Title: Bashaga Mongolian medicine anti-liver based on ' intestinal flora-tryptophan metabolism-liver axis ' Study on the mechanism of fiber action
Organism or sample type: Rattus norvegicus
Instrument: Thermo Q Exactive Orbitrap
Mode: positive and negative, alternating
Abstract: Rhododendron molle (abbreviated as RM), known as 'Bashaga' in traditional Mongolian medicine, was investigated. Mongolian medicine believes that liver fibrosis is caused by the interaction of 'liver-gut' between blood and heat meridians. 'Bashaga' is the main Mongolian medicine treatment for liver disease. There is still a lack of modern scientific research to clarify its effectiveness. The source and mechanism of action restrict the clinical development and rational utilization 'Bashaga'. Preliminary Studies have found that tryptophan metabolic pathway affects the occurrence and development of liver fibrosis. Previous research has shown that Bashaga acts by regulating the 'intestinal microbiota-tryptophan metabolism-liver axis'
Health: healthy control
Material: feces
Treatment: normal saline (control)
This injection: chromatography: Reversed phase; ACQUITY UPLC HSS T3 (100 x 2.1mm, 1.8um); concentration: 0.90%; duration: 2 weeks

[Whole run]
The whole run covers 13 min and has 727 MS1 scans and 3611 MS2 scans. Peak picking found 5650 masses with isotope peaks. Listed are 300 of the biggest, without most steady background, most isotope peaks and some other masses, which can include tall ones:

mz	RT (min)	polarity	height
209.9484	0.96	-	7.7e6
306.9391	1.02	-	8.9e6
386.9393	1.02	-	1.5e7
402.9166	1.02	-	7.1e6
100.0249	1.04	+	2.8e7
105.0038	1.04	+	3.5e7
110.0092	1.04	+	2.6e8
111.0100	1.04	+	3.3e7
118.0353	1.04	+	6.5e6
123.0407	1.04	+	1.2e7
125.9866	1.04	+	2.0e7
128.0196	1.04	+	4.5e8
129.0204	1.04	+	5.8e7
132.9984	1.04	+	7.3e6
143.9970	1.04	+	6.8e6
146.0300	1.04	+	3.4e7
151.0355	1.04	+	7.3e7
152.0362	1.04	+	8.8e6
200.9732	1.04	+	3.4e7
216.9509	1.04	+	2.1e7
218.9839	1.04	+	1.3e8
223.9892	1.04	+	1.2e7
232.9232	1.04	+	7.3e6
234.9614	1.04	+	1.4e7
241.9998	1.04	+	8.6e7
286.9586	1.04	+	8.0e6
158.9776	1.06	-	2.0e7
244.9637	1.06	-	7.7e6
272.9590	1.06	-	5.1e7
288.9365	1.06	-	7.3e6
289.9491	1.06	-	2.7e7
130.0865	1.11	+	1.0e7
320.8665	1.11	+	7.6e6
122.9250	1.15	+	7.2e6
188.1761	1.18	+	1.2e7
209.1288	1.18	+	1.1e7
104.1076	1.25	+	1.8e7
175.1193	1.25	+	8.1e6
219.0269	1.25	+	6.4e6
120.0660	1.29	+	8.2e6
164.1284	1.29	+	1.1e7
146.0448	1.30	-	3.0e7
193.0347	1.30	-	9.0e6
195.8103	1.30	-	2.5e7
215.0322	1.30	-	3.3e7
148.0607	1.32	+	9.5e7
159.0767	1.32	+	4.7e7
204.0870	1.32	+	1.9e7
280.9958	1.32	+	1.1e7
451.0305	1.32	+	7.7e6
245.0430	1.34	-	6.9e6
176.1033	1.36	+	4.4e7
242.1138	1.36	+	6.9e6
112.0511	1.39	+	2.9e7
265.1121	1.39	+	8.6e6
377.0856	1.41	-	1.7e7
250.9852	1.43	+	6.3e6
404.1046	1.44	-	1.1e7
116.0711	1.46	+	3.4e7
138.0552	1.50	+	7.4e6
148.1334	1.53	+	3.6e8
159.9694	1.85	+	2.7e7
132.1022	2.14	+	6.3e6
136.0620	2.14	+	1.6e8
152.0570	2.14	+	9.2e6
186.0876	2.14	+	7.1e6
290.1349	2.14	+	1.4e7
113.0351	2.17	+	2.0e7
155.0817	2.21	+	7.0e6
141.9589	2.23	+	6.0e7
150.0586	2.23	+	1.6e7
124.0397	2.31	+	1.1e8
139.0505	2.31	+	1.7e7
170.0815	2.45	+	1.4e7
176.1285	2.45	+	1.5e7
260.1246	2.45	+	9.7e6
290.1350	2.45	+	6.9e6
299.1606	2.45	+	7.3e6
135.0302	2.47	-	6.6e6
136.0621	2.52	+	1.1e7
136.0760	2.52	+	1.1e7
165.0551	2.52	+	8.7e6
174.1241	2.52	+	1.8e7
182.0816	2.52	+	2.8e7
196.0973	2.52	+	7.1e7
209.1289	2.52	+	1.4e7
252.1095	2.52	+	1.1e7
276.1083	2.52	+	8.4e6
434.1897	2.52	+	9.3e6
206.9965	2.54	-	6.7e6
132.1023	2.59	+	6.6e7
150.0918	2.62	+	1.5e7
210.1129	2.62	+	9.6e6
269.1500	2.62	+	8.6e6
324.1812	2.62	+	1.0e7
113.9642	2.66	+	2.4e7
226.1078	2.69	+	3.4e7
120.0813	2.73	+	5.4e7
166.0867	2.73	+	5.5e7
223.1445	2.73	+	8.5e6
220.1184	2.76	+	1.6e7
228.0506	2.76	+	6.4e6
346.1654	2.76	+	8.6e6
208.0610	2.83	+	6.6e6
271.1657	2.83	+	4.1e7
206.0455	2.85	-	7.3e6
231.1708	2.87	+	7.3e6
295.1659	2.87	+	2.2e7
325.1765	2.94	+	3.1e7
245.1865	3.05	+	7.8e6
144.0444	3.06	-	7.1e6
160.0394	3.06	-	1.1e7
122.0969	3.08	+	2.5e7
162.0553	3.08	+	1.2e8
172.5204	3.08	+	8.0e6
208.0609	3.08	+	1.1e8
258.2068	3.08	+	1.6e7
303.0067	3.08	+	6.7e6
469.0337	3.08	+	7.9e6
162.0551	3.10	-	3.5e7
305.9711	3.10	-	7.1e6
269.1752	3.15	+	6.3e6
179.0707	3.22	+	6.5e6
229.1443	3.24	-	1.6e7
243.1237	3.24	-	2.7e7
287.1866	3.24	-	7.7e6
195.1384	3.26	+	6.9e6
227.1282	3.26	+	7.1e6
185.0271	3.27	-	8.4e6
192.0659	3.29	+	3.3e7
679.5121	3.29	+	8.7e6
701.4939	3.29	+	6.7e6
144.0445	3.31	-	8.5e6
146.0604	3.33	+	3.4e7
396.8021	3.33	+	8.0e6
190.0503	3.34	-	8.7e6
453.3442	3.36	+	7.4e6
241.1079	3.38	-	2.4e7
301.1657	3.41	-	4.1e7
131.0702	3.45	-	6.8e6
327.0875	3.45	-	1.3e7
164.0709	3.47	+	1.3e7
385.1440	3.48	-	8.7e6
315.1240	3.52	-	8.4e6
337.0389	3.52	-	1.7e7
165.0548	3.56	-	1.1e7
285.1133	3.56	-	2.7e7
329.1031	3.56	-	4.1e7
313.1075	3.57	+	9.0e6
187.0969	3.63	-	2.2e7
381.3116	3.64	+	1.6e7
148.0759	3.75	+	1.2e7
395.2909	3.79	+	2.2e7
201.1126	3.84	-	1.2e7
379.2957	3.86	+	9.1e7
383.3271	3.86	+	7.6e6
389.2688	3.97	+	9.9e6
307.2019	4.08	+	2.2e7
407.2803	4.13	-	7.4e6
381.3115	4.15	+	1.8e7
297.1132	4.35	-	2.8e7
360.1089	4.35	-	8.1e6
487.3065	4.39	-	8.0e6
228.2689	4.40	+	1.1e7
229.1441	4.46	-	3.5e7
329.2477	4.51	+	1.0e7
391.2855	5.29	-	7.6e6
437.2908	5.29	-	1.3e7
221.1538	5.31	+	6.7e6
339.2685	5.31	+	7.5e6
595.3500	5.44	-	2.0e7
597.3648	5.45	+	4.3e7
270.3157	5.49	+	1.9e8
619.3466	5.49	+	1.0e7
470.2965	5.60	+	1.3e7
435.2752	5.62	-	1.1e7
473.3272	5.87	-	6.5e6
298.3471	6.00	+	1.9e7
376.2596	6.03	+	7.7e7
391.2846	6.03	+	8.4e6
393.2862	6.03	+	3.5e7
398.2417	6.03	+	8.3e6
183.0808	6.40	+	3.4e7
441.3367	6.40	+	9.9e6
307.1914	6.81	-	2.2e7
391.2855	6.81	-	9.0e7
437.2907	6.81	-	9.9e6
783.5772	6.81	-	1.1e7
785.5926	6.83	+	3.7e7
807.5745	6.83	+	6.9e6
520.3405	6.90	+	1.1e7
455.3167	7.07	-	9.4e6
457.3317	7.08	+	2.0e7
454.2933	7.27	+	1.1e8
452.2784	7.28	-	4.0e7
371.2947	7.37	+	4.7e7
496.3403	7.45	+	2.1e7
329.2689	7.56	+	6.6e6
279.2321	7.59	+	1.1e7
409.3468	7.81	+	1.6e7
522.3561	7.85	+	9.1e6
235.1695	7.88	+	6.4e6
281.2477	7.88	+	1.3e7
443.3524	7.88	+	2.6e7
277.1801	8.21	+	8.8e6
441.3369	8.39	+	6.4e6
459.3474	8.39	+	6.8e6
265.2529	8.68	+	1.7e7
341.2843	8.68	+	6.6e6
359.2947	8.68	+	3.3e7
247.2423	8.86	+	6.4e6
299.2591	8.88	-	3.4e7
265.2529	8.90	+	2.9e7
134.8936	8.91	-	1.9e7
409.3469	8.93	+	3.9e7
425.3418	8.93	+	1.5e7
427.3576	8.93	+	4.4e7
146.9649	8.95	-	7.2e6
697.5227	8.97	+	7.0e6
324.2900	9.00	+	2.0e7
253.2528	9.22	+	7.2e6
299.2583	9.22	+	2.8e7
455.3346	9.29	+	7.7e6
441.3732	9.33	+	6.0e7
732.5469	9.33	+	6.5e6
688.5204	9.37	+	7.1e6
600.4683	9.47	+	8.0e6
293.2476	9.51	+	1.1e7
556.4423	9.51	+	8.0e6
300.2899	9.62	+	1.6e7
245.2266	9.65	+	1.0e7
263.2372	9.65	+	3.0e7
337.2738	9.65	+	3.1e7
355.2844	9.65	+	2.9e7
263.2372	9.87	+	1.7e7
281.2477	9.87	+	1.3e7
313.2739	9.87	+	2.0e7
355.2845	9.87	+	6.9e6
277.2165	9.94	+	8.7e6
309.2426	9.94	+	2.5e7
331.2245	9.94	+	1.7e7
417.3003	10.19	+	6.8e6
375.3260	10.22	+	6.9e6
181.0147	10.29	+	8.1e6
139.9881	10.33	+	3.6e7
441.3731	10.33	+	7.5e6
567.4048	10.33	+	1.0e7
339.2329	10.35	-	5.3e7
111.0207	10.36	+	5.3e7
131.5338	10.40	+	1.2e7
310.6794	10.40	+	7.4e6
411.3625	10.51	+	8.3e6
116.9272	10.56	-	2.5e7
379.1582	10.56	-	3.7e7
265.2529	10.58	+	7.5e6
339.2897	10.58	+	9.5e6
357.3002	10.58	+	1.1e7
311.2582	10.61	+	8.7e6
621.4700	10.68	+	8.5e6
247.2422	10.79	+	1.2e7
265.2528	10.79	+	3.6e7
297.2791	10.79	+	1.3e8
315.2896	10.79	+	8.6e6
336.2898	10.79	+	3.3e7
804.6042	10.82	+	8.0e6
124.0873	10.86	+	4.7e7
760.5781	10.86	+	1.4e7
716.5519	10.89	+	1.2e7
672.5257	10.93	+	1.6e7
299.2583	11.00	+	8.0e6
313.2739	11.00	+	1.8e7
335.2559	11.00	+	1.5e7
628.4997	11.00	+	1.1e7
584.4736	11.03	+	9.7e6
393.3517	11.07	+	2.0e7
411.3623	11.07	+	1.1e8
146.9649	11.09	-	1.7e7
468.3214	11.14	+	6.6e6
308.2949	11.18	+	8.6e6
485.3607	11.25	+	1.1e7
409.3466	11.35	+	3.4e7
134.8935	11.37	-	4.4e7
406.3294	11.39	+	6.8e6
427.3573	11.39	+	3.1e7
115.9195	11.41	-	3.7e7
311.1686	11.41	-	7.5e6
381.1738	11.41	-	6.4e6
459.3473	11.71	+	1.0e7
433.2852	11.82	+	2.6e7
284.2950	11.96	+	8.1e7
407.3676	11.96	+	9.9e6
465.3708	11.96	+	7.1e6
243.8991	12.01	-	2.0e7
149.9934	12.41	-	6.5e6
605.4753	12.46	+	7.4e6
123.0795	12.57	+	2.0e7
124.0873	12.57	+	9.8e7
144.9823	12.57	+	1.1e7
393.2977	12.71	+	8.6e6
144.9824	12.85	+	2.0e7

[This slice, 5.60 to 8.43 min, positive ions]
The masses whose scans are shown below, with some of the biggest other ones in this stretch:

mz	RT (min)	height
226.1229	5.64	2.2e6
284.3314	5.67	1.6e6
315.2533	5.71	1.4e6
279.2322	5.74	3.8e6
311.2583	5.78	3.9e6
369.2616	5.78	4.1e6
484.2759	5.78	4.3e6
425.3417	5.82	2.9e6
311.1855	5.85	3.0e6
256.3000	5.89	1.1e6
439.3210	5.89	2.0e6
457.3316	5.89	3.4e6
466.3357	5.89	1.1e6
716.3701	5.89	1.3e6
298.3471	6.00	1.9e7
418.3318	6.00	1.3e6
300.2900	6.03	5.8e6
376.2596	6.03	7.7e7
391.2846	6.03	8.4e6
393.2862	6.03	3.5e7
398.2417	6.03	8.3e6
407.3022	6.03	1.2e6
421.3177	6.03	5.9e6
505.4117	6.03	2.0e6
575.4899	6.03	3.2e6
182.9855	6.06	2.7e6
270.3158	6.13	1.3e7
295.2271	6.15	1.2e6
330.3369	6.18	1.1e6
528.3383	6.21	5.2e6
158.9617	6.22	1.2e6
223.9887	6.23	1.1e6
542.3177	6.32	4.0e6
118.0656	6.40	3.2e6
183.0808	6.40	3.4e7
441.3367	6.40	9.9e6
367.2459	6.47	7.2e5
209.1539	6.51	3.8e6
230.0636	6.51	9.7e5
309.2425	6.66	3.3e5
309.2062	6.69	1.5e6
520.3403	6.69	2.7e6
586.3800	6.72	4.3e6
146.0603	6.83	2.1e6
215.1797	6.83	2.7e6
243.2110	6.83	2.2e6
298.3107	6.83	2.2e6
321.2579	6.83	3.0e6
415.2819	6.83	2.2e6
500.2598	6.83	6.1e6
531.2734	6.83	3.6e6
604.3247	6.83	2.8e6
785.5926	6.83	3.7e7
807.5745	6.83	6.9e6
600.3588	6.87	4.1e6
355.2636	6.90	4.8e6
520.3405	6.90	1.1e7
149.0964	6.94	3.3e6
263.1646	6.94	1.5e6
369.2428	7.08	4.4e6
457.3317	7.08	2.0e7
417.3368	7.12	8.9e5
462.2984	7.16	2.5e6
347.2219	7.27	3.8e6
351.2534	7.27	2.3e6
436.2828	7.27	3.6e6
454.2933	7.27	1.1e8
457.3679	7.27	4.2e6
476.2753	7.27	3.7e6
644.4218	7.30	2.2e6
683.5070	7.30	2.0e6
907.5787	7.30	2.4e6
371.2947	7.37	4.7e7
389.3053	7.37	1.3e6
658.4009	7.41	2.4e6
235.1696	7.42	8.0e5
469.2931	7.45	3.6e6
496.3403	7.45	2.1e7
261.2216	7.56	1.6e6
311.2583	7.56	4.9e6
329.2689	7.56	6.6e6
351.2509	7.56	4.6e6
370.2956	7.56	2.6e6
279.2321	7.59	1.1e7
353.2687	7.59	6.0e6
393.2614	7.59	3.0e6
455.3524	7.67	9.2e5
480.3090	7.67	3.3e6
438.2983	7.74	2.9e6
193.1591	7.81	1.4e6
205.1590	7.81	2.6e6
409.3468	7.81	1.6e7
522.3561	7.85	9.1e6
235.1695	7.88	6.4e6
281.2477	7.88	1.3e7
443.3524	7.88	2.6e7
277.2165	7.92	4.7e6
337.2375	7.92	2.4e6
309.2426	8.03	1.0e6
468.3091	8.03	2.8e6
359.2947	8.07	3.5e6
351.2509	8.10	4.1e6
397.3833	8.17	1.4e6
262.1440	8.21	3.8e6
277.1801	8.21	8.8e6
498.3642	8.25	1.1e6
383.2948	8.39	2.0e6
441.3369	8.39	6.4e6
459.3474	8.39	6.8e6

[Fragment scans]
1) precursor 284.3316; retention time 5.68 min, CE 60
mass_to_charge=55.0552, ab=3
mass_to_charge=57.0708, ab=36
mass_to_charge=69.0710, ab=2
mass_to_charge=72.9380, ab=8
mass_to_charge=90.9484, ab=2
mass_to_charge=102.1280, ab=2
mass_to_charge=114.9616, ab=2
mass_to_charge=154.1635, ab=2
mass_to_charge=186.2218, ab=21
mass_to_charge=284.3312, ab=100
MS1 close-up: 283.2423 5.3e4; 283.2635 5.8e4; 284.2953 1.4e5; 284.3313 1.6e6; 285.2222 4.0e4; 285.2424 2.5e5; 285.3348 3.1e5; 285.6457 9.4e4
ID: The ion is C19H42N+. (p = 0.99). Class: Organonitrogen compounds.
Peaks: 55.0552 = C4H7+; 57.0708 = C4H9+; 69.0710 = C5H9+; 102.1280 = C6H16N+ loss of C13H26; 186.2218 = C12H28N+ loss of C7H14; 284.3312 = C19H42N+ (precursor)

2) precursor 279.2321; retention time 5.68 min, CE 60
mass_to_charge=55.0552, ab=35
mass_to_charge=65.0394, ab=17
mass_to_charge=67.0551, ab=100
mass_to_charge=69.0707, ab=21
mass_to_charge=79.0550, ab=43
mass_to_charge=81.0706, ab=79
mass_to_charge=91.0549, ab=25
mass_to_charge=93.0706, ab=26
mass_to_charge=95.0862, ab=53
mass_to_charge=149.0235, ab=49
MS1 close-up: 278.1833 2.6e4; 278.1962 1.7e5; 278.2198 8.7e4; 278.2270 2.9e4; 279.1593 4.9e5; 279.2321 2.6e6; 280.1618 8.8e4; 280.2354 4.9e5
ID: The ion is C18H31O2+. (p = 1.00). Class: Fatty Acyls.
Peaks: 55.0552 = C4H7+; 65.0394 = C5H5+; 67.0551 = C5H7+; 69.0707 = C5H9+; 79.0550 = C6H7+; 81.0706 = C6H9+ loss of C12H22O2; 91.0549 = C7H7+ loss of C11H24O2; 93.0706 = C7H9+ loss of C11H22O2; 95.0862 = C7H11+ loss of C11H20O2

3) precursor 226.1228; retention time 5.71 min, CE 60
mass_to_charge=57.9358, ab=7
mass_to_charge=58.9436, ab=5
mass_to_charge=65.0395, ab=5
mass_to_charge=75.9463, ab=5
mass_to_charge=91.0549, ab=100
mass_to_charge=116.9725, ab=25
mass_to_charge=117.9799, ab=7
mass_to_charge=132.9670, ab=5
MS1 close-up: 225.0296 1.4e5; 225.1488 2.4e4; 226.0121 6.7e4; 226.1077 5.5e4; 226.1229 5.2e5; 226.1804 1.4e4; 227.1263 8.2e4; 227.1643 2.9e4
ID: The ion is C15H16NO+. (p = 0.93). Class: Benzene and substituted derivatives.
Peaks: 65.0395 = C5H5+ loss of C10H11NO; 91.0549 = C7H7+ loss of C8H9NO

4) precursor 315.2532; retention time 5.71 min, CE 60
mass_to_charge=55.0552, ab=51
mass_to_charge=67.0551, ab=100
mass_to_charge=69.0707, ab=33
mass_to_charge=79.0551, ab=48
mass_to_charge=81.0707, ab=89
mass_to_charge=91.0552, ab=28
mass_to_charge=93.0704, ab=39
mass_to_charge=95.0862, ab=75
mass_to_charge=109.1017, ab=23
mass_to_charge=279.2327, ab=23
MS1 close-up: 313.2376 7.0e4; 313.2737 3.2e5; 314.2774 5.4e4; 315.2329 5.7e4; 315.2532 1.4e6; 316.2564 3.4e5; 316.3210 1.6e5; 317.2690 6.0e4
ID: C18H35O4+; most likely C18H34O4 as [M+H]+. No structure assigned. (p = 0.90). Class: Fatty Acyls.
Peaks: 55.0552 = C4H7+; 67.0551 = C5H7+; 69.0707 = C5H9+; 79.0551 = C6H7+; 81.0707 = C6H9+; 91.0552 = C7H7+; 93.0704 = C7H9+; 95.0862 = C7H11+; 109.1017 = C8H13+; 279.2327 = C18H31O2+ loss of 2 H2O

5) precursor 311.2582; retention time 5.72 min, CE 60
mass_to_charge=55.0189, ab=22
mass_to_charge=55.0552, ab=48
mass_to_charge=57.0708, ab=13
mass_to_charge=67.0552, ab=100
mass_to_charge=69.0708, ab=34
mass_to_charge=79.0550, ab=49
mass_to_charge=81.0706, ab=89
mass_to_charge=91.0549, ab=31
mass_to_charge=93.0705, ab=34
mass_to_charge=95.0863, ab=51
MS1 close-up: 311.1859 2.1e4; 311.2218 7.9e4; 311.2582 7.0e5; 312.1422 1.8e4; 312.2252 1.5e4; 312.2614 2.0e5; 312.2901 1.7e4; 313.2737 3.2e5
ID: The ion is C19H35O3+. (p = 1.00).
Peaks: 55.0189 = C3H3O+; 55.0552 = C4H7+; 57.0708 = C4H9+; 67.0552 = C5H7+; 69.0708 = C5H9+; 79.0550 = C6H7+; 81.0706 = C6H9+; 91.0549 = C7H7+; 93.0705 = C7H9+; 95.0863 = C7H11+

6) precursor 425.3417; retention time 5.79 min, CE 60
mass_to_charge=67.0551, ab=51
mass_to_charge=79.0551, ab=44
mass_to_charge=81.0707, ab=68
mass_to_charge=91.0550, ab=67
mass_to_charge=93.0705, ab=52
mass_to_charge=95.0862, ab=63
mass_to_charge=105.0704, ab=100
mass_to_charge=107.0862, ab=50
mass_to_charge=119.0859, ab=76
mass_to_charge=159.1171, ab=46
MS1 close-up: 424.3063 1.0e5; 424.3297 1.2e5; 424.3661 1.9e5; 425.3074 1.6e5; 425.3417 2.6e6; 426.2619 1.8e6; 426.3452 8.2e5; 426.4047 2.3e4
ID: The ion is C29H45O2+. (p = 0.99).
Peaks: 67.0551 = C5H7+; 79.0551 = C6H7+; 81.0707 = C6H9+; 91.0550 = C7H7+; 93.0705 = C7H9+; 95.0862 = C7H11+; 105.0704 = C8H9+; 107.0862 = C8H11+; 119.0859 = C9H11+; 159.1171 = C12H15+

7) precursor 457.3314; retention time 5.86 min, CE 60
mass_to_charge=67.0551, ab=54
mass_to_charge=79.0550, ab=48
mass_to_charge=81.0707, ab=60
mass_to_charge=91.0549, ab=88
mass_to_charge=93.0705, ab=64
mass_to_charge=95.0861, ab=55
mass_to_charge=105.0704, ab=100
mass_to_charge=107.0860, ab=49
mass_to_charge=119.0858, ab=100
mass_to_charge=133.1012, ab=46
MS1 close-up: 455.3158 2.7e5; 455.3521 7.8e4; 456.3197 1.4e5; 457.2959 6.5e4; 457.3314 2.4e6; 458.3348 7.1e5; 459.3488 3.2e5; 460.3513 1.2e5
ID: The ion is C29H45O4+. (p = 0.99).
Peaks: 67.0551 = C5H7+; 79.0550 = C6H7+; 81.0707 = C6H9+; 91.0549 = C7H7+; 93.0705 = C7H9+; 95.0861 = C7H11+; 105.0704 = C8H9+; 107.0860 = C8H11+; 119.0858 = C9H11+; 133.1012 = C10H13+

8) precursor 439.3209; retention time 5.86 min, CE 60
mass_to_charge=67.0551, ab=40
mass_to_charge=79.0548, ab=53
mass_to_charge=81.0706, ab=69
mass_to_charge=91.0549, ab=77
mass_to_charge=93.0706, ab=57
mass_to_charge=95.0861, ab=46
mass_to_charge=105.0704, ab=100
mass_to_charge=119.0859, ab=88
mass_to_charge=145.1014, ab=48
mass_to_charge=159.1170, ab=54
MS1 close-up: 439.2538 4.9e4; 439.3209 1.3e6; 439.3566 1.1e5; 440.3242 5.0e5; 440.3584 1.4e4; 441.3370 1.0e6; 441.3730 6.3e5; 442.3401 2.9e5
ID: The ion is C29H43O3+. (p = 1.00).
Peaks: 67.0551 = C5H7+; 79.0548 = C6H7+; 81.0706 = C6H9+; 91.0549 = C7H7+; 93.0706 = C7H9+; 95.0861 = C7H11+; 105.0704 = C8H9+; 119.0859 = C9H11+; 145.1014 = C11H13+; 159.1170 = C12H15+

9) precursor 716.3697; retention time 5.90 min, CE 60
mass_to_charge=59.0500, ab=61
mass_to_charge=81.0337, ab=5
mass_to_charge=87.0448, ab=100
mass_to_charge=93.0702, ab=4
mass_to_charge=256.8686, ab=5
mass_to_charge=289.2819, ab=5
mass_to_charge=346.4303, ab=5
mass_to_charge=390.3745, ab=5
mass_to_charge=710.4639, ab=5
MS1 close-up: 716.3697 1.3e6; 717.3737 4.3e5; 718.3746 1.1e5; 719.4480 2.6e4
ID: Tentative formulas, best first: C31H58NO17+ 0.54. Under C31H58NO17+: assigned product ions: 390.3745 C26H48NO+, 93.0702 C7H9+, 87.0448 C4H7O2+, 81.0337 C5H5O+, 59.0500 C3H7O+. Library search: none.

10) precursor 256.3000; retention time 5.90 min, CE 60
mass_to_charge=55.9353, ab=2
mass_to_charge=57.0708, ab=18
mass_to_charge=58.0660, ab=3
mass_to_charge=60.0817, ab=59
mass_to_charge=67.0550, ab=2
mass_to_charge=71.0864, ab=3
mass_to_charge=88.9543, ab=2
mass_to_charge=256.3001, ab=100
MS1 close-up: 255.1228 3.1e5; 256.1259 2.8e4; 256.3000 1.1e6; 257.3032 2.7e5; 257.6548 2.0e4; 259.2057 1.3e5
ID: Trimethyltetradecylammonium, CCCCCCCCCCCCCC[N+](C)(C)C or a close isomer (C17H38N, [M]+). (p = 0.94). Class: Organonitrogen compounds.
Peaks: 57.0708 = C4H9+ loss of C13H29N; 58.0660 = C3H8N+ loss of C14H30; 60.0817 = C3H10N+ loss of C14H28; 71.0864 = C5H11+ loss of C12H27N; 256.3001 = C17H38N+ (precursor)

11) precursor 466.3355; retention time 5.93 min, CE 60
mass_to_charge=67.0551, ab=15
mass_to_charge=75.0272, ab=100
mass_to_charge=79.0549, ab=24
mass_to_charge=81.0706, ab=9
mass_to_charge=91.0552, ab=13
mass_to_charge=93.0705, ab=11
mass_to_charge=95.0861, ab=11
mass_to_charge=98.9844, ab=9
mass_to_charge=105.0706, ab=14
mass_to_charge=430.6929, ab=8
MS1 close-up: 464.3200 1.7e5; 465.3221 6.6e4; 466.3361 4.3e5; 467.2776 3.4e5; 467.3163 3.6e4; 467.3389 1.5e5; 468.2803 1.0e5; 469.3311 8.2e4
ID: The ion is C27H48NO3S+. (p = 0.97). Class: Steroids and steroid derivatives.
Peaks: 67.0551 = C5H7+; 75.0272 = C3H7S+; 79.0549 = C6H7+; 81.0706 = C6H9+; 91.0552 = C7H7+; 93.0705 = C7H9+; 95.0861 = C7H11+; 105.0706 = C8H9+

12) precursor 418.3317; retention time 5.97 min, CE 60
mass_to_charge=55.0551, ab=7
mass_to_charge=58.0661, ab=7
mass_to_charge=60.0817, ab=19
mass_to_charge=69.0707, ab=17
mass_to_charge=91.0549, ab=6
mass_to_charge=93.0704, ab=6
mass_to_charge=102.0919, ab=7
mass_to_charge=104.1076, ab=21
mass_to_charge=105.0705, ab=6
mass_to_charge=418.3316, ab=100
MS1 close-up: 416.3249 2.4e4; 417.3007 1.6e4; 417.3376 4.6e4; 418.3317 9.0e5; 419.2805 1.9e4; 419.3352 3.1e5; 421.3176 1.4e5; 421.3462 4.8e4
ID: The ion is C26H44NO3+. (p = 0.97).
Peaks: 55.0551 = C4H7+; 58.0661 = C3H8N+; 60.0817 = C3H10N+; 69.0707 = C5H9+; 91.0549 = C7H7+; 93.0704 = C7H9+; 102.0919 = C5H12NO+; 104.1076 = C5H14NO+; 105.0705 = C8H9+; 418.3316 = C26H44NO3+ (precursor)

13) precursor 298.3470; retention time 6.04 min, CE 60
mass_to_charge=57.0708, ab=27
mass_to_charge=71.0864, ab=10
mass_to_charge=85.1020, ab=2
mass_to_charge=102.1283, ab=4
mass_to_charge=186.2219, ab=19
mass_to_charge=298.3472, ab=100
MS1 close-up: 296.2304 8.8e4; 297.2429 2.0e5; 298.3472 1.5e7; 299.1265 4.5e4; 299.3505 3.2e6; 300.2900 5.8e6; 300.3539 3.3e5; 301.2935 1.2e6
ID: The ion is C20H44N+. (p = 1.00). Class: Organonitrogen compounds.
Peaks: 57.0708 = C4H9+; 71.0864 = C5H11+; 85.1020 = C6H13+; 102.1283 = C6H16N+ loss of C14H28; 186.2219 = C12H28N+ loss of C8H16; 298.3472 = C20H44N+ (precursor)

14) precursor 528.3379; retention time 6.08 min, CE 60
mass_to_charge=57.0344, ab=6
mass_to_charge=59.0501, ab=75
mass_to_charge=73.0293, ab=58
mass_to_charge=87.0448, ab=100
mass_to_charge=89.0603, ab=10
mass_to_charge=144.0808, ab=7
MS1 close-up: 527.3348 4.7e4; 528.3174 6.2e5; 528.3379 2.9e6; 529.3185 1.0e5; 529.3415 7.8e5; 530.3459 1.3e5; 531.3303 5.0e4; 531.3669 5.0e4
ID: C24H50NO11+; most likely C24H46O11 as [M+NH4]+. No structure assigned. (p = 0.95).
Peaks: 57.0344 = C3H5O+; 59.0501 = C3H7O+; 73.0293 = C3H5O2+; 87.0448 = C4H7O2+; 89.0603 = C4H9O2+

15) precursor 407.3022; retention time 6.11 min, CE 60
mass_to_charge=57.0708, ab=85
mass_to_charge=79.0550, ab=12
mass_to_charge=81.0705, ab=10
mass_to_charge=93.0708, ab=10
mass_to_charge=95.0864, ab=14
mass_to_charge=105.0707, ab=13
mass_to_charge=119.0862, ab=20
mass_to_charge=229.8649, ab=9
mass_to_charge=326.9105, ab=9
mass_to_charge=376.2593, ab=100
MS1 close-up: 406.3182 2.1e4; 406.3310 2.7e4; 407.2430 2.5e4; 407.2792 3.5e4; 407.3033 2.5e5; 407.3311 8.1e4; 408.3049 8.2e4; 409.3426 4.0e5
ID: Low-mass fragments fit 119.0862 C9H11+, 105.0707 C8H9+, 95.0864 C7H11+, 93.0708 C7H9+, 81.0705 C6H9+, 79.0550 C6H7+. Formula: undetermined. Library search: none.

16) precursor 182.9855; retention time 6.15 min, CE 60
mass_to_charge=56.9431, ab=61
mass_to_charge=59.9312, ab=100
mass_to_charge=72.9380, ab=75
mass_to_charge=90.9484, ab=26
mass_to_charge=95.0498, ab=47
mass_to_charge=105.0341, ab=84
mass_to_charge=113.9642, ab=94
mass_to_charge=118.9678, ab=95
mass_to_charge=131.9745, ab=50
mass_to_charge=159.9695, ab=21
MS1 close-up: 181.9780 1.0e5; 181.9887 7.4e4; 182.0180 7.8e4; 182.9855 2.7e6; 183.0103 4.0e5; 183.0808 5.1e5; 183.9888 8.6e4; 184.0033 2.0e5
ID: Likely inorganic or metal-containing ion. (p = 0.80)

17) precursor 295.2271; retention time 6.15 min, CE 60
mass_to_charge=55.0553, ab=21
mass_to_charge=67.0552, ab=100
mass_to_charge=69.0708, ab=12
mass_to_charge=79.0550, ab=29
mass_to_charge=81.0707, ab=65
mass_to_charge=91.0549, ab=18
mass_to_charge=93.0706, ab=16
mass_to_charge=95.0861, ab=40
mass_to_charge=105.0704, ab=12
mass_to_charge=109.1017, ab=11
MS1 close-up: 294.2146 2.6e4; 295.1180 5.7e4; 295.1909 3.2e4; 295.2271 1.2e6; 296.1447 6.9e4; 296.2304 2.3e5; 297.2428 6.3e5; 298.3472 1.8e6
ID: The ion is C18H31O3+. (p = 1.00).
Peaks: 55.0553 = C4H7+; 67.0552 = C5H7+; 69.0708 = C5H9+; 79.0550 = C6H7+; 81.0707 = C6H9+; 91.0549 = C7H7+; 93.0706 = C7H9+; 95.0861 = C7H11+; 105.0704 = C8H9+ loss of C10H22O3; 109.1017 = C8H13+ loss of C10H18O3

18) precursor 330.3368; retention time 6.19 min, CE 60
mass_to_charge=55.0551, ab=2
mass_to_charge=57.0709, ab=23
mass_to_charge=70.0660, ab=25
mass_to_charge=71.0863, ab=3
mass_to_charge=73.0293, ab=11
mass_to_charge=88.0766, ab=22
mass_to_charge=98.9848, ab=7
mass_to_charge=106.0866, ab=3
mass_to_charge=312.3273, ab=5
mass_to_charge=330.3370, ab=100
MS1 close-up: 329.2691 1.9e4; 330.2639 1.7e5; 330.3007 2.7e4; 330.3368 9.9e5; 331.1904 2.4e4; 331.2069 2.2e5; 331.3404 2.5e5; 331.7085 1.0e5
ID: The ion is C20H44NO2+. (p = 0.99).
Peaks: 55.0551 = C4H7+; 57.0709 = C4H9+; 71.0863 = C5H11+; 73.0293 = C3H5O2+; 312.3273 = C20H42NO+ loss of H2O; 330.3370 = C20H44NO2+ (precursor)

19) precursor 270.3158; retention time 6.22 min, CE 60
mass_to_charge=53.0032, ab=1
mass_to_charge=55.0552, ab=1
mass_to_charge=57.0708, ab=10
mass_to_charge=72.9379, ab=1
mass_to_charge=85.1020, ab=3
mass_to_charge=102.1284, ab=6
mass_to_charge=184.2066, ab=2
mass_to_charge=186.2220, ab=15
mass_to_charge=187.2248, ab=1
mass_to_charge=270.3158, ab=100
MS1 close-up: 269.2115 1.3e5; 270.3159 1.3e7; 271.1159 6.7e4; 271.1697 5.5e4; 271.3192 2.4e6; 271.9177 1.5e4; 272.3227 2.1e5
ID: The ion is C18H40N+. (p = 1.00). Class: Organonitrogen compounds.
Peaks: 55.0552 = C4H7+; 57.0708 = C4H9+; 85.1020 = C6H13+ loss of C12H27N; 102.1284 = C6H16N+ loss of C12H24; 184.2066 = C12H26N+ loss of C6H14; 186.2220 = C12H28N+ loss of C6H12; 270.3158 = C18H40N+ (precursor)

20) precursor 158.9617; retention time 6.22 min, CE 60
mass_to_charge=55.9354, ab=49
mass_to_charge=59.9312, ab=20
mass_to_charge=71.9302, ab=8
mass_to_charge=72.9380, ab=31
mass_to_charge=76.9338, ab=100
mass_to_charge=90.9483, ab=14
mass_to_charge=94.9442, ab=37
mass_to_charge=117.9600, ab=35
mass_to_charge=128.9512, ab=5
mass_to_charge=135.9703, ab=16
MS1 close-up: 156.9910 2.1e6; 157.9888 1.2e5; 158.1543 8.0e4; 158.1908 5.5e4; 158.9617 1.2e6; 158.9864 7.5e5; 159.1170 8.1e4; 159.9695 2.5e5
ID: Likely salt cluster ion. (p = 0.80)

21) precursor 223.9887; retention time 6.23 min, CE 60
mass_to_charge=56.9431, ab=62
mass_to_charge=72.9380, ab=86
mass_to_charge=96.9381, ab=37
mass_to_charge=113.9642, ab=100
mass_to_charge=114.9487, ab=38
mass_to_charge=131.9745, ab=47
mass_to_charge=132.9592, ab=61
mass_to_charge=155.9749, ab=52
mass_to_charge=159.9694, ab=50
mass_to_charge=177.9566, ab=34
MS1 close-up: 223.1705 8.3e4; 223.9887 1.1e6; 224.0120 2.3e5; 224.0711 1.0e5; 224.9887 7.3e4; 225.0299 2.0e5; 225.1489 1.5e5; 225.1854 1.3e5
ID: Likely inorganic or metal-containing ion. (p = 0.80)

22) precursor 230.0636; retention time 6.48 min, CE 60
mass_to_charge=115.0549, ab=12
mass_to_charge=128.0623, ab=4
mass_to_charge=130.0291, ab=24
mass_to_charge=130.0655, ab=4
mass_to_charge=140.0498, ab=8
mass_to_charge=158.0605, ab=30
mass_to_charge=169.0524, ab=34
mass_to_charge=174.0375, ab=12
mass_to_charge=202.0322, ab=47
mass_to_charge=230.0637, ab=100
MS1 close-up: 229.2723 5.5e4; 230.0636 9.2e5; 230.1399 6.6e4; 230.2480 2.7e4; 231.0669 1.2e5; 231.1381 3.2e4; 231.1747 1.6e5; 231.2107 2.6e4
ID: The ion is C13H12NOS+. (p = 0.94).
Peaks: 115.0549 = C9H7+ loss of C4H5NOS; 130.0655 = C9H8N+ loss of C4H4OS; 140.0498 = C10H6N+ loss of C3H6OS; 158.0605 = C10H8NO+ loss of C3H4S; 169.0524 = C11H7NO+•; 174.0375 = C10H8NS+ loss of C3H4O; 230.0637 = C13H12NOS+ (precursor)

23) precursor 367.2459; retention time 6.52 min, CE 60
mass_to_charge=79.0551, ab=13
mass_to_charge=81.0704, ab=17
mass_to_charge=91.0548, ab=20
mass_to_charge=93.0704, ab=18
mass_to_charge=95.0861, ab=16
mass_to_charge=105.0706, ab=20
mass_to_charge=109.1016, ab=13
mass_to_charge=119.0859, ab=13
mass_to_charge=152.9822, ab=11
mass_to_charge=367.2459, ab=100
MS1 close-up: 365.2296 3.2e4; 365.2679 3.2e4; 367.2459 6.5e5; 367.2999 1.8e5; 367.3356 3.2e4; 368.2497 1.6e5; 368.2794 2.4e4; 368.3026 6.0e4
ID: Best ion formula, uncertain: C19H36NaO5+. Another ion of the same compound would help confirm this. (p = 0.85).
Peaks: 79.0551 = C6H7+; 81.0704 = C6H9+; 91.0548 = C7H7+; 93.0704 = C7H9+; 95.0861 = C7H11+; 105.0706 = C8H9+; 109.1016 = C8H13+; 119.0859 = C9H11+; 367.2459 = C19H36NaO5+ (precursor)

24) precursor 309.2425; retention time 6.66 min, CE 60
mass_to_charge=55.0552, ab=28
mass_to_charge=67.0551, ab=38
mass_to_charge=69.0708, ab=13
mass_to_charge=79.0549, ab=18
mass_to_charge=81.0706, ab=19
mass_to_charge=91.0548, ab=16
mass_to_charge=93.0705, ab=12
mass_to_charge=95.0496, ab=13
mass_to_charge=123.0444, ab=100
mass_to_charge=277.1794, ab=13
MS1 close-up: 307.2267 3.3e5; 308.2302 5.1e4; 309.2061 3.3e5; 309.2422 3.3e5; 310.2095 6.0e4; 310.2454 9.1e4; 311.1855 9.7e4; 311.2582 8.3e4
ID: C19H33O3+; most likely C19H32O3 as [M+H]+. No structure assigned. (p = 0.70).
Peaks: 55.0552 = C4H7+; 67.0551 = C5H7+; 69.0708 = C5H9+; 79.0549 = C6H7+; 81.0706 = C6H9+; 91.0548 = C7H7+; 93.0705 = C7H9+; 95.0496 = C6H7O+; 123.0444 = C7H7O2+ loss of C12H26O

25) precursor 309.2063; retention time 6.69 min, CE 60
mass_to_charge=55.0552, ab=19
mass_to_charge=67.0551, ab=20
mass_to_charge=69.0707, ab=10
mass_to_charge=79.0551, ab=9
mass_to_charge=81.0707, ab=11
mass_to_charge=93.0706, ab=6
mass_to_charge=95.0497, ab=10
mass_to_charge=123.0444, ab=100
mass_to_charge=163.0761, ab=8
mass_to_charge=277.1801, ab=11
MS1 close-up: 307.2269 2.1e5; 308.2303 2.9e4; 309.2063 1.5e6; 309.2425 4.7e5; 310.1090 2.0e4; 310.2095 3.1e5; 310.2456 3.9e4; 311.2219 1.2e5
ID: C18H29O4+; most likely C18H28O4 as [M+H]+. No structure assigned. (p = 0.94).
Peaks: 55.0552 = C4H7+; 67.0551 = C5H7+; 69.0707 = C5H9+; 79.0551 = C6H7+; 81.0707 = C6H9+; 93.0706 = C7H9+; 95.0497 = C6H7O+; 123.0444 = C7H7O2+ loss of C11H22O2; 163.0761 = C10H11O2+ loss of C8H18O2
Possible structures for C18H28O4 [M+H]+ (probability): COC(=O)CCCCCCCCCCc1cc(O)cc(O)c1 (in silico): 0.16; not listed: 0.84

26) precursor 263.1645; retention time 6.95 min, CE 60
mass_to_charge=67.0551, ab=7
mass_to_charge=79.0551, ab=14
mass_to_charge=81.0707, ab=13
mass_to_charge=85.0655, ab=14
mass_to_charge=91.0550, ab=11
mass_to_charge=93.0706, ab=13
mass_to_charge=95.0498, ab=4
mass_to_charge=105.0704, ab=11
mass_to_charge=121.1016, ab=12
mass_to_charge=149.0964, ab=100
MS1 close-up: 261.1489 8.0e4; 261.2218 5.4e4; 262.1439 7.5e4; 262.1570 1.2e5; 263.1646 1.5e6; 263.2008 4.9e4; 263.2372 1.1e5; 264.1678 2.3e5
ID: C16H23O3+; most likely C16H22O3 as [M+H]+. No structure assigned. (p = 0.86).
Peaks: 67.0551 = C5H7+ loss of C11H16O3; 79.0551 = C6H7+ loss of C10H16O3; 81.0707 = C6H9+ loss of C10H14O3; 85.0655 = C5H9O+ loss of C11H14O2; 91.0550 = C7H7+ loss of C9H16O3; 93.0706 = C7H9+ loss of C9H14O3; 105.0704 = C8H9+ loss of C8H14O3; 121.1016 = C9H13+ loss of C7H10O3; 149.0964 = C10H13O+ loss of C6H10O2

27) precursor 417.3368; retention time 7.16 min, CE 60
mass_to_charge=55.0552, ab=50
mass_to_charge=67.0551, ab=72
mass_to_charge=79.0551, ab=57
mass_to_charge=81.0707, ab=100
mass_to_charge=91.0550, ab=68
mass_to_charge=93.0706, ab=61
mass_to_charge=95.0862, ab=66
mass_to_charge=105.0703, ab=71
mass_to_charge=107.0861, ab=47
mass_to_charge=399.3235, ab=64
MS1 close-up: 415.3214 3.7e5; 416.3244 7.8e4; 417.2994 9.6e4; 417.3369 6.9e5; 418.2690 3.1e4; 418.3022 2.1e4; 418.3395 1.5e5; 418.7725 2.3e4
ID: The ion is C27H45O3+. (p = 1.00). Class: Steroids and steroid derivatives.
Peaks: 55.0552 = C4H7+; 67.0551 = C5H7+; 79.0551 = C6H7+; 81.0707 = C6H9+; 91.0550 = C7H7+; 93.0706 = C7H9+; 95.0862 = C7H11+; 105.0703 = C8H9+; 107.0861 = C8H11+

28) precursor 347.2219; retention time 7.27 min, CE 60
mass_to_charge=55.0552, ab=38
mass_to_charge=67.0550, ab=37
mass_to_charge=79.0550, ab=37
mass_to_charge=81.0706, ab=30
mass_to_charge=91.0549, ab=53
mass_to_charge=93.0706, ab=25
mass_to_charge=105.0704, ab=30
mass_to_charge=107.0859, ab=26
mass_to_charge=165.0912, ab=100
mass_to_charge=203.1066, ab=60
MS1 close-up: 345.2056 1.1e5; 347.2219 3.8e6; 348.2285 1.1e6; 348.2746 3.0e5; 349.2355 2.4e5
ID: The ion is C21H31O4+. (p = 1.00).
Peaks: 55.0552 = C4H7+; 67.0550 = C5H7+; 79.0550 = C6H7+; 81.0706 = C6H9+; 91.0549 = C7H7+; 93.0706 = C7H9+; 105.0704 = C8H9+; 107.0859 = C8H11+; 165.0912 = C10H13O2+ loss of C11H18O2
Possible structures for C21H30O4 [M+H]+ (probability): CC(=O)Oc1c(C)c(C)c2c(c1C)CCC(C)(CCCC1(C)CO1)O2: 0.09; Cc1c(C)c2c(c(C)c1O)C=CC(C)(CCCC(C)CCC(=O)O)O2 (in silico): 0.07; not listed: 0.84

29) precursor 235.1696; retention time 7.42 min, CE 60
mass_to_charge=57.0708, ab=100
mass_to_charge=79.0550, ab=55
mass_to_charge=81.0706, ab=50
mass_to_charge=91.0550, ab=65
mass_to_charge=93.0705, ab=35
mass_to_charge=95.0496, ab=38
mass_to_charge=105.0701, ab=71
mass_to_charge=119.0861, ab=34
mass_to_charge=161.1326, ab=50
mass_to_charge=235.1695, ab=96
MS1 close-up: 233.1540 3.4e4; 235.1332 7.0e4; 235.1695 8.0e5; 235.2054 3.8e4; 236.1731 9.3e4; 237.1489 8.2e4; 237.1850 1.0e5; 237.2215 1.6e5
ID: The ion is C15H23O2+. (p = 1.00).
Peaks: 57.0708 = C4H9+ loss of C11H14O2; 79.0550 = C6H7+ loss of C9H16O2; 81.0706 = C6H9+ loss of C9H14O2; 91.0550 = C7H7+ loss of C8H16O2; 93.0705 = C7H9+ loss of C8H14O2; 95.0496 = C6H7O+ loss of C9H16O; 105.0701 = C8H9+ loss of C7H14O2; 119.0861 = C9H11+ loss of C6H12O2; 161.1326 = C12H17+ loss of C3H6O2; 235.1695 = C15H23O2+ (precursor)

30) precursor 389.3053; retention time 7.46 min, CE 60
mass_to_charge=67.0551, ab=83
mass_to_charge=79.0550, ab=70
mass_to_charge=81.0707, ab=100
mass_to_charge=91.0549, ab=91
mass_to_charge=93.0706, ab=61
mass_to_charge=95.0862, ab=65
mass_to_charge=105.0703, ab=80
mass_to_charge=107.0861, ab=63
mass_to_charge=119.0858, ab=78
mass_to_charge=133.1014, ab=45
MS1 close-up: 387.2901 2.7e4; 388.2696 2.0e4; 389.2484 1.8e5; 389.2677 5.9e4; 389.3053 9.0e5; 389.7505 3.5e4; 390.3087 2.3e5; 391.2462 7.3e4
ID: The ion is C25H41O3+. (p = 1.00).
Peaks: 67.0551 = C5H7+; 79.0550 = C6H7+; 81.0707 = C6H9+; 91.0549 = C7H7+; 93.0706 = C7H9+; 95.0862 = C7H11+; 105.0703 = C8H9+; 107.0861 = C8H11+; 119.0858 = C9H11+; 133.1014 = C10H13+

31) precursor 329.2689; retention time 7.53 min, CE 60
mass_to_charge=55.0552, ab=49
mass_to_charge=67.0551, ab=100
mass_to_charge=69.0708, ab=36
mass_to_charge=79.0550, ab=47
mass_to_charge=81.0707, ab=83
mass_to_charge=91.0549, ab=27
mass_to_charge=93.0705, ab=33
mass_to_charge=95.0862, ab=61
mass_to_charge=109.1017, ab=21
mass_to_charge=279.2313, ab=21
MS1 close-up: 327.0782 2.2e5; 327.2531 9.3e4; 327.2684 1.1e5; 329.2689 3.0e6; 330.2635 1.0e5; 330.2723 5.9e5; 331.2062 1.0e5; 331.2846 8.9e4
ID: C19H37O4+; most likely C19H36O4 as [M+H]+. No structure assigned. (p = 0.85).
Peaks: 55.0552 = C4H7+; 67.0551 = C5H7+; 69.0708 = C5H9+; 79.0550 = C6H7+; 81.0707 = C6H9+; 91.0549 = C7H7+; 93.0705 = C7H9+; 95.0862 = C7H11+; 109.1017 = C8H13+

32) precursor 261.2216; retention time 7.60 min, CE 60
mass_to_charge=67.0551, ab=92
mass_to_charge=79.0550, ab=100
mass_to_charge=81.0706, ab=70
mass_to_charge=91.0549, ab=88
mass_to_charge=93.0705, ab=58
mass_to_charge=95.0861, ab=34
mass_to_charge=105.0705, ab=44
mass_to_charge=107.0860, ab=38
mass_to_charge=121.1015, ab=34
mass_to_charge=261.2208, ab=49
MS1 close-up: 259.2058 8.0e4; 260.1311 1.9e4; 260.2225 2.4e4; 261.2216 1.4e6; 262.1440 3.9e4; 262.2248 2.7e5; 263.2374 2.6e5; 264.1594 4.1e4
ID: The ion is C18H29O+. Possibly formed in the source. (p = 1.00).
Peaks: 67.0551 = C5H7+ loss of C13H22O; 79.0550 = C6H7+ loss of C12H22O; 81.0706 = C6H9+ loss of C12H20O; 91.0549 = C7H7+ loss of C11H22O; 93.0705 = C7H9+ loss of C11H20O; 95.0861 = C7H11+ loss of C11H18O; 105.0705 = C8H9+ loss of C10H20O; 107.0860 = C8H11+ loss of C10H18O; 121.1015 = C9H13+ loss of C9H16O; 261.2208 = C18H29O+ (precursor)

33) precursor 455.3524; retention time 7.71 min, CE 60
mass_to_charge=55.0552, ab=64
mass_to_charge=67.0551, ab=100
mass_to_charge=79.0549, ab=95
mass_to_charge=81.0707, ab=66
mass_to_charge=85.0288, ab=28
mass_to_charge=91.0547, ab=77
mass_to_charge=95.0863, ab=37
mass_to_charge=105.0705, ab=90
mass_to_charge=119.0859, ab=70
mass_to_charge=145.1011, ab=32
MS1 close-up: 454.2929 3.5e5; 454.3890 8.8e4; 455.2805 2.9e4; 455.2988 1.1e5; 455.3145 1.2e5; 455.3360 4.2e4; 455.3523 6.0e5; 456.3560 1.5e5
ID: Best ion formula, uncertain: C28H48NaO3+. (p = 0.62).
Peaks: 55.0552 = C4H7+; 67.0551 = C5H7+; 79.0549 = C6H7+; 81.0707 = C6H9+; 85.0288 = C4H5O2+; 91.0547 = C7H7+; 95.0863 = C7H11+; 105.0705 = C8H9+; 119.0859 = C9H11+; 145.1011 = C11H13+

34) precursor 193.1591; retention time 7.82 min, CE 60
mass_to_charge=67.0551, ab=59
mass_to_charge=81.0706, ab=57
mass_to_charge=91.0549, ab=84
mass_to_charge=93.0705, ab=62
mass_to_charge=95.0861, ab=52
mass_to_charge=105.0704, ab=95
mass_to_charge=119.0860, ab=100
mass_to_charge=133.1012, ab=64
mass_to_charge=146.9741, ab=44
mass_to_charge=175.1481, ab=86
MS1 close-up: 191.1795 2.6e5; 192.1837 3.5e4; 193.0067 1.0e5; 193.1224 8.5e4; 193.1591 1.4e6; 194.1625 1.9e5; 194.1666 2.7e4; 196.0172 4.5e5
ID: The ion is C13H21O+. (p = 0.99).
Peaks: 67.0551 = C5H7+ loss of C8H14O; 81.0706 = C6H9+ loss of C7H12O; 91.0549 = C7H7+ loss of C6H14O; 93.0705 = C7H9+ loss of C6H12O; 95.0861 = C7H11+ loss of C6H10O; 105.0704 = C8H9+ loss of C5H12O; 119.0860 = C9H11+ loss of C4H10O; 133.1012 = C10H13+ loss of C3H8O

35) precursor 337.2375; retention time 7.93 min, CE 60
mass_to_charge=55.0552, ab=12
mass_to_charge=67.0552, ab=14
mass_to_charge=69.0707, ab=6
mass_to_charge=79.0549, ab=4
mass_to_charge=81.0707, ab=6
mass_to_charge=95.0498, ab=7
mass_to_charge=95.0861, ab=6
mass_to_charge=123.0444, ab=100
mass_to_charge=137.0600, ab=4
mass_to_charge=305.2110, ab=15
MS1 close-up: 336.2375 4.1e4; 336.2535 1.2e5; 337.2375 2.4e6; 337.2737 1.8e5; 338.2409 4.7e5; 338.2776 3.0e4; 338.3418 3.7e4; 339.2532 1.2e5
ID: C20H33O4+; most likely C20H32O4 as [M+H]+. No structure assigned. (p = 0.96).
Peaks: 55.0552 = C4H7+; 67.0552 = C5H7+; 69.0707 = C5H9+; 79.0549 = C6H7+; 81.0707 = C6H9+; 95.0498 = C6H7O+; 95.0861 = C7H11+; 123.0444 = C7H7O2+
Possible structures for C20H32O4 [M+H]+ (probability): COC(=O)CCCCCCCCCCCCc1cc(O)cc(O)c1 (in silico): 0.12; not listed: 0.88

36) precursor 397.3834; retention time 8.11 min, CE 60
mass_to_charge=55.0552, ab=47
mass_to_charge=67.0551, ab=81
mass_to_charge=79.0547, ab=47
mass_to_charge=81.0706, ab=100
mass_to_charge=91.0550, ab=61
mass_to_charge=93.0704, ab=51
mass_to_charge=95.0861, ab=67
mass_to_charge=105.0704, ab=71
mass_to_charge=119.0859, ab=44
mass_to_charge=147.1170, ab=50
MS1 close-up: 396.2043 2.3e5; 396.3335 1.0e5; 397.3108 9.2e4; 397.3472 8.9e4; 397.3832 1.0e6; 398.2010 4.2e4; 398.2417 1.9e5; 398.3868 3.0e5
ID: The ion is C29H49+. (p = 0.92). Class: Steroids and steroid derivatives.
Peaks: 55.0552 = C4H7+; 67.0551 = C5H7+; 79.0547 = C6H7+; 81.0706 = C6H9+; 91.0550 = C7H7+; 93.0704 = C7H9+; 95.0861 = C7H11+; 105.0704 = C8H9+; 119.0859 = C9H11+; 147.1170 = C11H15+

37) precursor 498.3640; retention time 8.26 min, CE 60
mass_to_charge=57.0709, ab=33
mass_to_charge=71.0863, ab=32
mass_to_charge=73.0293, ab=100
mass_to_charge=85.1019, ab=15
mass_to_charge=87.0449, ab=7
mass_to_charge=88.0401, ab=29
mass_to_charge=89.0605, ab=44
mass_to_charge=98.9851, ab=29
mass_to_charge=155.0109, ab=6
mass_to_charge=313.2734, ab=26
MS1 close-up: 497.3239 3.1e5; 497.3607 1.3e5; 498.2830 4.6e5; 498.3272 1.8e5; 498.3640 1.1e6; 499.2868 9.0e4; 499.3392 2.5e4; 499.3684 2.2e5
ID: Low-mass fragments fit 89.0605 C4H9O2+, 88.0401 C3H6NO2+, 87.0449 C4H7O2+, 85.1019 C6H13+, 73.0293 C3H5O2+, 71.0863 C5H11+. Possible markers: 89.0605 (polyethylene glycol unit). Formula: undetermined. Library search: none.

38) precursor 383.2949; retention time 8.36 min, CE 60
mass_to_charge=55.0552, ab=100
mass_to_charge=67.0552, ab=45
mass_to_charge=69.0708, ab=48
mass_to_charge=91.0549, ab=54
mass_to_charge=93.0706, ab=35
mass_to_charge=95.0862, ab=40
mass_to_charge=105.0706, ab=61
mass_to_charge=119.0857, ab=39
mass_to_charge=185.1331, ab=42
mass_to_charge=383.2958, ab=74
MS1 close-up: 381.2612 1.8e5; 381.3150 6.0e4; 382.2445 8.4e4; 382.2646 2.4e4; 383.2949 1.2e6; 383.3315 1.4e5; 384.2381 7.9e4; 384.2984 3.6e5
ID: The ion is C26H39O2+. (p = 0.99). Class: Steroids and steroid derivatives.
Peaks: 55.0552 = C4H7+; 67.0552 = C5H7+; 69.0708 = C5H9+; 91.0549 = C7H7+; 93.0706 = C7H9+; 95.0862 = C7H11+; 105.0706 = C8H9+; 119.0857 = C9H11+; 185.1331 = C14H17+ loss of C12H22O2; 383.2958 = C26H39O2+ (precursor)
Possible structures (probability): CC(CCC(=O)O)C1CC=C2C3=C(CCC21C)C1(C)CCC(O)C(C)(C)C1CC3 as [M+H-H2O]+: 0.26; CC=C1C(O)C2C(CCC3(C)C(C(C)CCC(=O)O)CCC23)C2(C)CCC(O)CC12 as [M+H-2H2O]+: 0.04; not listed: 0.70

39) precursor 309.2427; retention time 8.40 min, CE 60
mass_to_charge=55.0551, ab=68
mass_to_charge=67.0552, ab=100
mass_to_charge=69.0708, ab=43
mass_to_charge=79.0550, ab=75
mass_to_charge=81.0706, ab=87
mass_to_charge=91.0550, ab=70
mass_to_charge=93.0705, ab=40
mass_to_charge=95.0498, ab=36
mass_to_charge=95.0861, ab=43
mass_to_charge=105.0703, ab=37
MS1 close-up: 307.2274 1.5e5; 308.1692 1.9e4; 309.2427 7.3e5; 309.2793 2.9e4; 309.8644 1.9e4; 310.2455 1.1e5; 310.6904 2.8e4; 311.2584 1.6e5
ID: A weak lead: MG 16:2, C19H34O4, [M+H-H2O]+. (p = 0.56).
Peaks: 55.0551 = C4H7+; 67.0552 = C5H7+; 69.0708 = C5H9+; 79.0550 = C6H7+; 81.0706 = C6H9+; 91.0550 = C7H7+; 93.0705 = C7H9+; 95.0498 = C6H7O+; 95.0861 = C7H11+; 105.0703 = C8H9+

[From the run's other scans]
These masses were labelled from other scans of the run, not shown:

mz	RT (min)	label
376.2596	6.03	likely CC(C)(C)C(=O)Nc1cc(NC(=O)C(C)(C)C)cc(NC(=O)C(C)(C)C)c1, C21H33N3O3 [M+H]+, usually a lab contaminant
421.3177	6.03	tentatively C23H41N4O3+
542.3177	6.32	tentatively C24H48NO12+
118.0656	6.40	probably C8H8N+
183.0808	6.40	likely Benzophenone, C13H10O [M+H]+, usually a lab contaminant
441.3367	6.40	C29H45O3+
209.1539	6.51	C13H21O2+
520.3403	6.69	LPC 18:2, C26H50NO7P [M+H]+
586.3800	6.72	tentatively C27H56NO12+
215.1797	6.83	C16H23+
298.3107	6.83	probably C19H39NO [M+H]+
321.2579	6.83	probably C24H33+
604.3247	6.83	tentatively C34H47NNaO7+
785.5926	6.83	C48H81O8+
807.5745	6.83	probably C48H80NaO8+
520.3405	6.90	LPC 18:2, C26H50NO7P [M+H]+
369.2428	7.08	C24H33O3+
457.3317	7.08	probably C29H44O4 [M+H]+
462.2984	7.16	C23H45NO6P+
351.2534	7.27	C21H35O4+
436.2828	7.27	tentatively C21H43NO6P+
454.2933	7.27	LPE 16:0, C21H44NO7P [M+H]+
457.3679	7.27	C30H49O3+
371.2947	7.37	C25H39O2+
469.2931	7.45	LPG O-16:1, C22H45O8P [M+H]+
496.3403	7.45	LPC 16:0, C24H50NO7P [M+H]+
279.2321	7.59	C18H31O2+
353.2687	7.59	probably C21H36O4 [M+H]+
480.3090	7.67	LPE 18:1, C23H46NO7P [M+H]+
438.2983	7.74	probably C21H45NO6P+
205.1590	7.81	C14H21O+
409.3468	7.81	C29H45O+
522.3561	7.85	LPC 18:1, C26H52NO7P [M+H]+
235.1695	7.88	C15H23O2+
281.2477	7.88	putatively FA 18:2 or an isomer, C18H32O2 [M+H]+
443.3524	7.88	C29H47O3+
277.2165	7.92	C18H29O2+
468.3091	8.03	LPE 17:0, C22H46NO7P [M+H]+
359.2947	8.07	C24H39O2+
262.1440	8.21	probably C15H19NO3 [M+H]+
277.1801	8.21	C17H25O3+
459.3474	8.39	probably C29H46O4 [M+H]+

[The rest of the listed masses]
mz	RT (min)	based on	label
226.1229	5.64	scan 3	C15H16NO+
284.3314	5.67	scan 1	C19H42N+
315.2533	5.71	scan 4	probably C18H34O4 [M+H]+
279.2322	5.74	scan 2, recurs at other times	C18H31O2+ (perhaps background, or a peak's tail)
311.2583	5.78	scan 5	C19H35O3+
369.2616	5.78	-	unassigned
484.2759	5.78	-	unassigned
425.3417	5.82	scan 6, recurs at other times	C29H45O2+ (perhaps background, or a peak's tail)
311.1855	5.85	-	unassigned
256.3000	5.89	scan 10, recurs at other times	Trimethyltetradecylammonium or an isomer, C17H38N [M]+, usually a lab contaminant (perhaps background, or a peak's tail)
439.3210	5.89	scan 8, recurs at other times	C29H43O3+ (perhaps background, or a peak's tail)
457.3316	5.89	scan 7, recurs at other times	C29H45O4+ (perhaps background, or a peak's tail)
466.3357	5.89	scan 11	C27H48NO3S+
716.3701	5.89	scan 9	unassigned
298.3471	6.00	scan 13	C20H44N+
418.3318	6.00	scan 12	C26H44NO3+
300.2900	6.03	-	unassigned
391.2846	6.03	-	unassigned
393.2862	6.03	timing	probably [M+NH4]+ of the molecule that gives 376.2596 (C21H33N3O3), usually a lab contaminant
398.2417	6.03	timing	probably [M+Na]+ of the molecule that gives 376.2596 (C21H33N3O3), usually a lab contaminant
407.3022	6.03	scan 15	unassigned
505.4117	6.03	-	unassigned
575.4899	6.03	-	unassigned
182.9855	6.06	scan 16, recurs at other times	probably an inorganic or metal-containing ion (perhaps background, or a peak's tail)
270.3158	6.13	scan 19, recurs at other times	C18H40N+ (perhaps background, or a peak's tail)
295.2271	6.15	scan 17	C18H31O3+
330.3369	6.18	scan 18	C20H44NO2+
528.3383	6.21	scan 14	probably C24H46O11 [M+NH4]+
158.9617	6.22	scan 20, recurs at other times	probably a salt cluster ion (perhaps background, or a peak's tail)
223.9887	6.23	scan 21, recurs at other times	probably an inorganic or metal-containing ion (perhaps background, or a peak's tail)
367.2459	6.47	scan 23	tentatively C19H36NaO5+
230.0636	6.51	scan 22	C13H12NOS+
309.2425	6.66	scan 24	probably C19H32O3 [M+H]+
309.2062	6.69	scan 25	probably C18H28O4 [M+H]+
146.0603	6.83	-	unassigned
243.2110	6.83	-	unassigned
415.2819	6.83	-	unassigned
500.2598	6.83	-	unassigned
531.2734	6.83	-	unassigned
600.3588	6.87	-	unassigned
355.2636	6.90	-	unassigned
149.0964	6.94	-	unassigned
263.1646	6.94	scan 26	probably C16H22O3 [M+H]+
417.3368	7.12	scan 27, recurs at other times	C27H45O3+ (perhaps background, or a peak's tail)
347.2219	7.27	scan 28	C21H31O4+
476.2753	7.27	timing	probably [M+Na]+ of the molecule that gives 454.2933 (LPE 16:0)
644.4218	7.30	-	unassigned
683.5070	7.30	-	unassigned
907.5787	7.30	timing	probably [2M+H]+ of the molecule that gives 454.2933 (LPE 16:0)
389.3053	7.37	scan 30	C25H41O3+
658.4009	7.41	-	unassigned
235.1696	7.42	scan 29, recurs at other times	C15H23O2+ (perhaps background, or a peak's tail)
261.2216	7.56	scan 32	C18H29O+
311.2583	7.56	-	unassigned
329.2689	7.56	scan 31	probably C19H36O4 [M+H]+
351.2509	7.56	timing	probably [M+Na]+ of the molecule that gives 329.2689 (C19H36O4)
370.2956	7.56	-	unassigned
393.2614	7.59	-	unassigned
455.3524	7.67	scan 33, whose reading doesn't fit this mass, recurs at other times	unassigned (perhaps background, or a peak's tail)
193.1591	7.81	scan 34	C13H21O+
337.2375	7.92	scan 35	probably C20H32O4 [M+H]+
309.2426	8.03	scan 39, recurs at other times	tentatively MG 16:2, C19H34O4 [M+H-H2O]+ (perhaps background, or a peak's tail)
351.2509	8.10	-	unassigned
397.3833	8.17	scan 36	C29H49+
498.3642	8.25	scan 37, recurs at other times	unassigned (perhaps background, or a peak's tail)
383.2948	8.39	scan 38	C26H39O2+
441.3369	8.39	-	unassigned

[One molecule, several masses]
- At 6.03 min, 3 masses probably come from one molecule, likely CC(C)(C)C(=O)Nc1cc(NC(=O)C(C)(C)C)cc(NC(=O)C(C)(C)C)c1 (C21H33N3O3), usually a lab contaminant: 376.2596 [M+H]+, 398.2417 [M+Na]+ and 393.2862 [M+NH4]+.
- At 7.27 min, 3 masses probably come from one molecule, LPE 16:0 (C21H44NO7P): 454.2933 [M+H]+, 476.2753 [M+Na]+ and 907.5787 [2M+H]+.
- At 7.56 min, 2 masses probably come from one molecule, C19H36O4: 329.2689 [M+H]+ and 351.2509 [M+Na]+.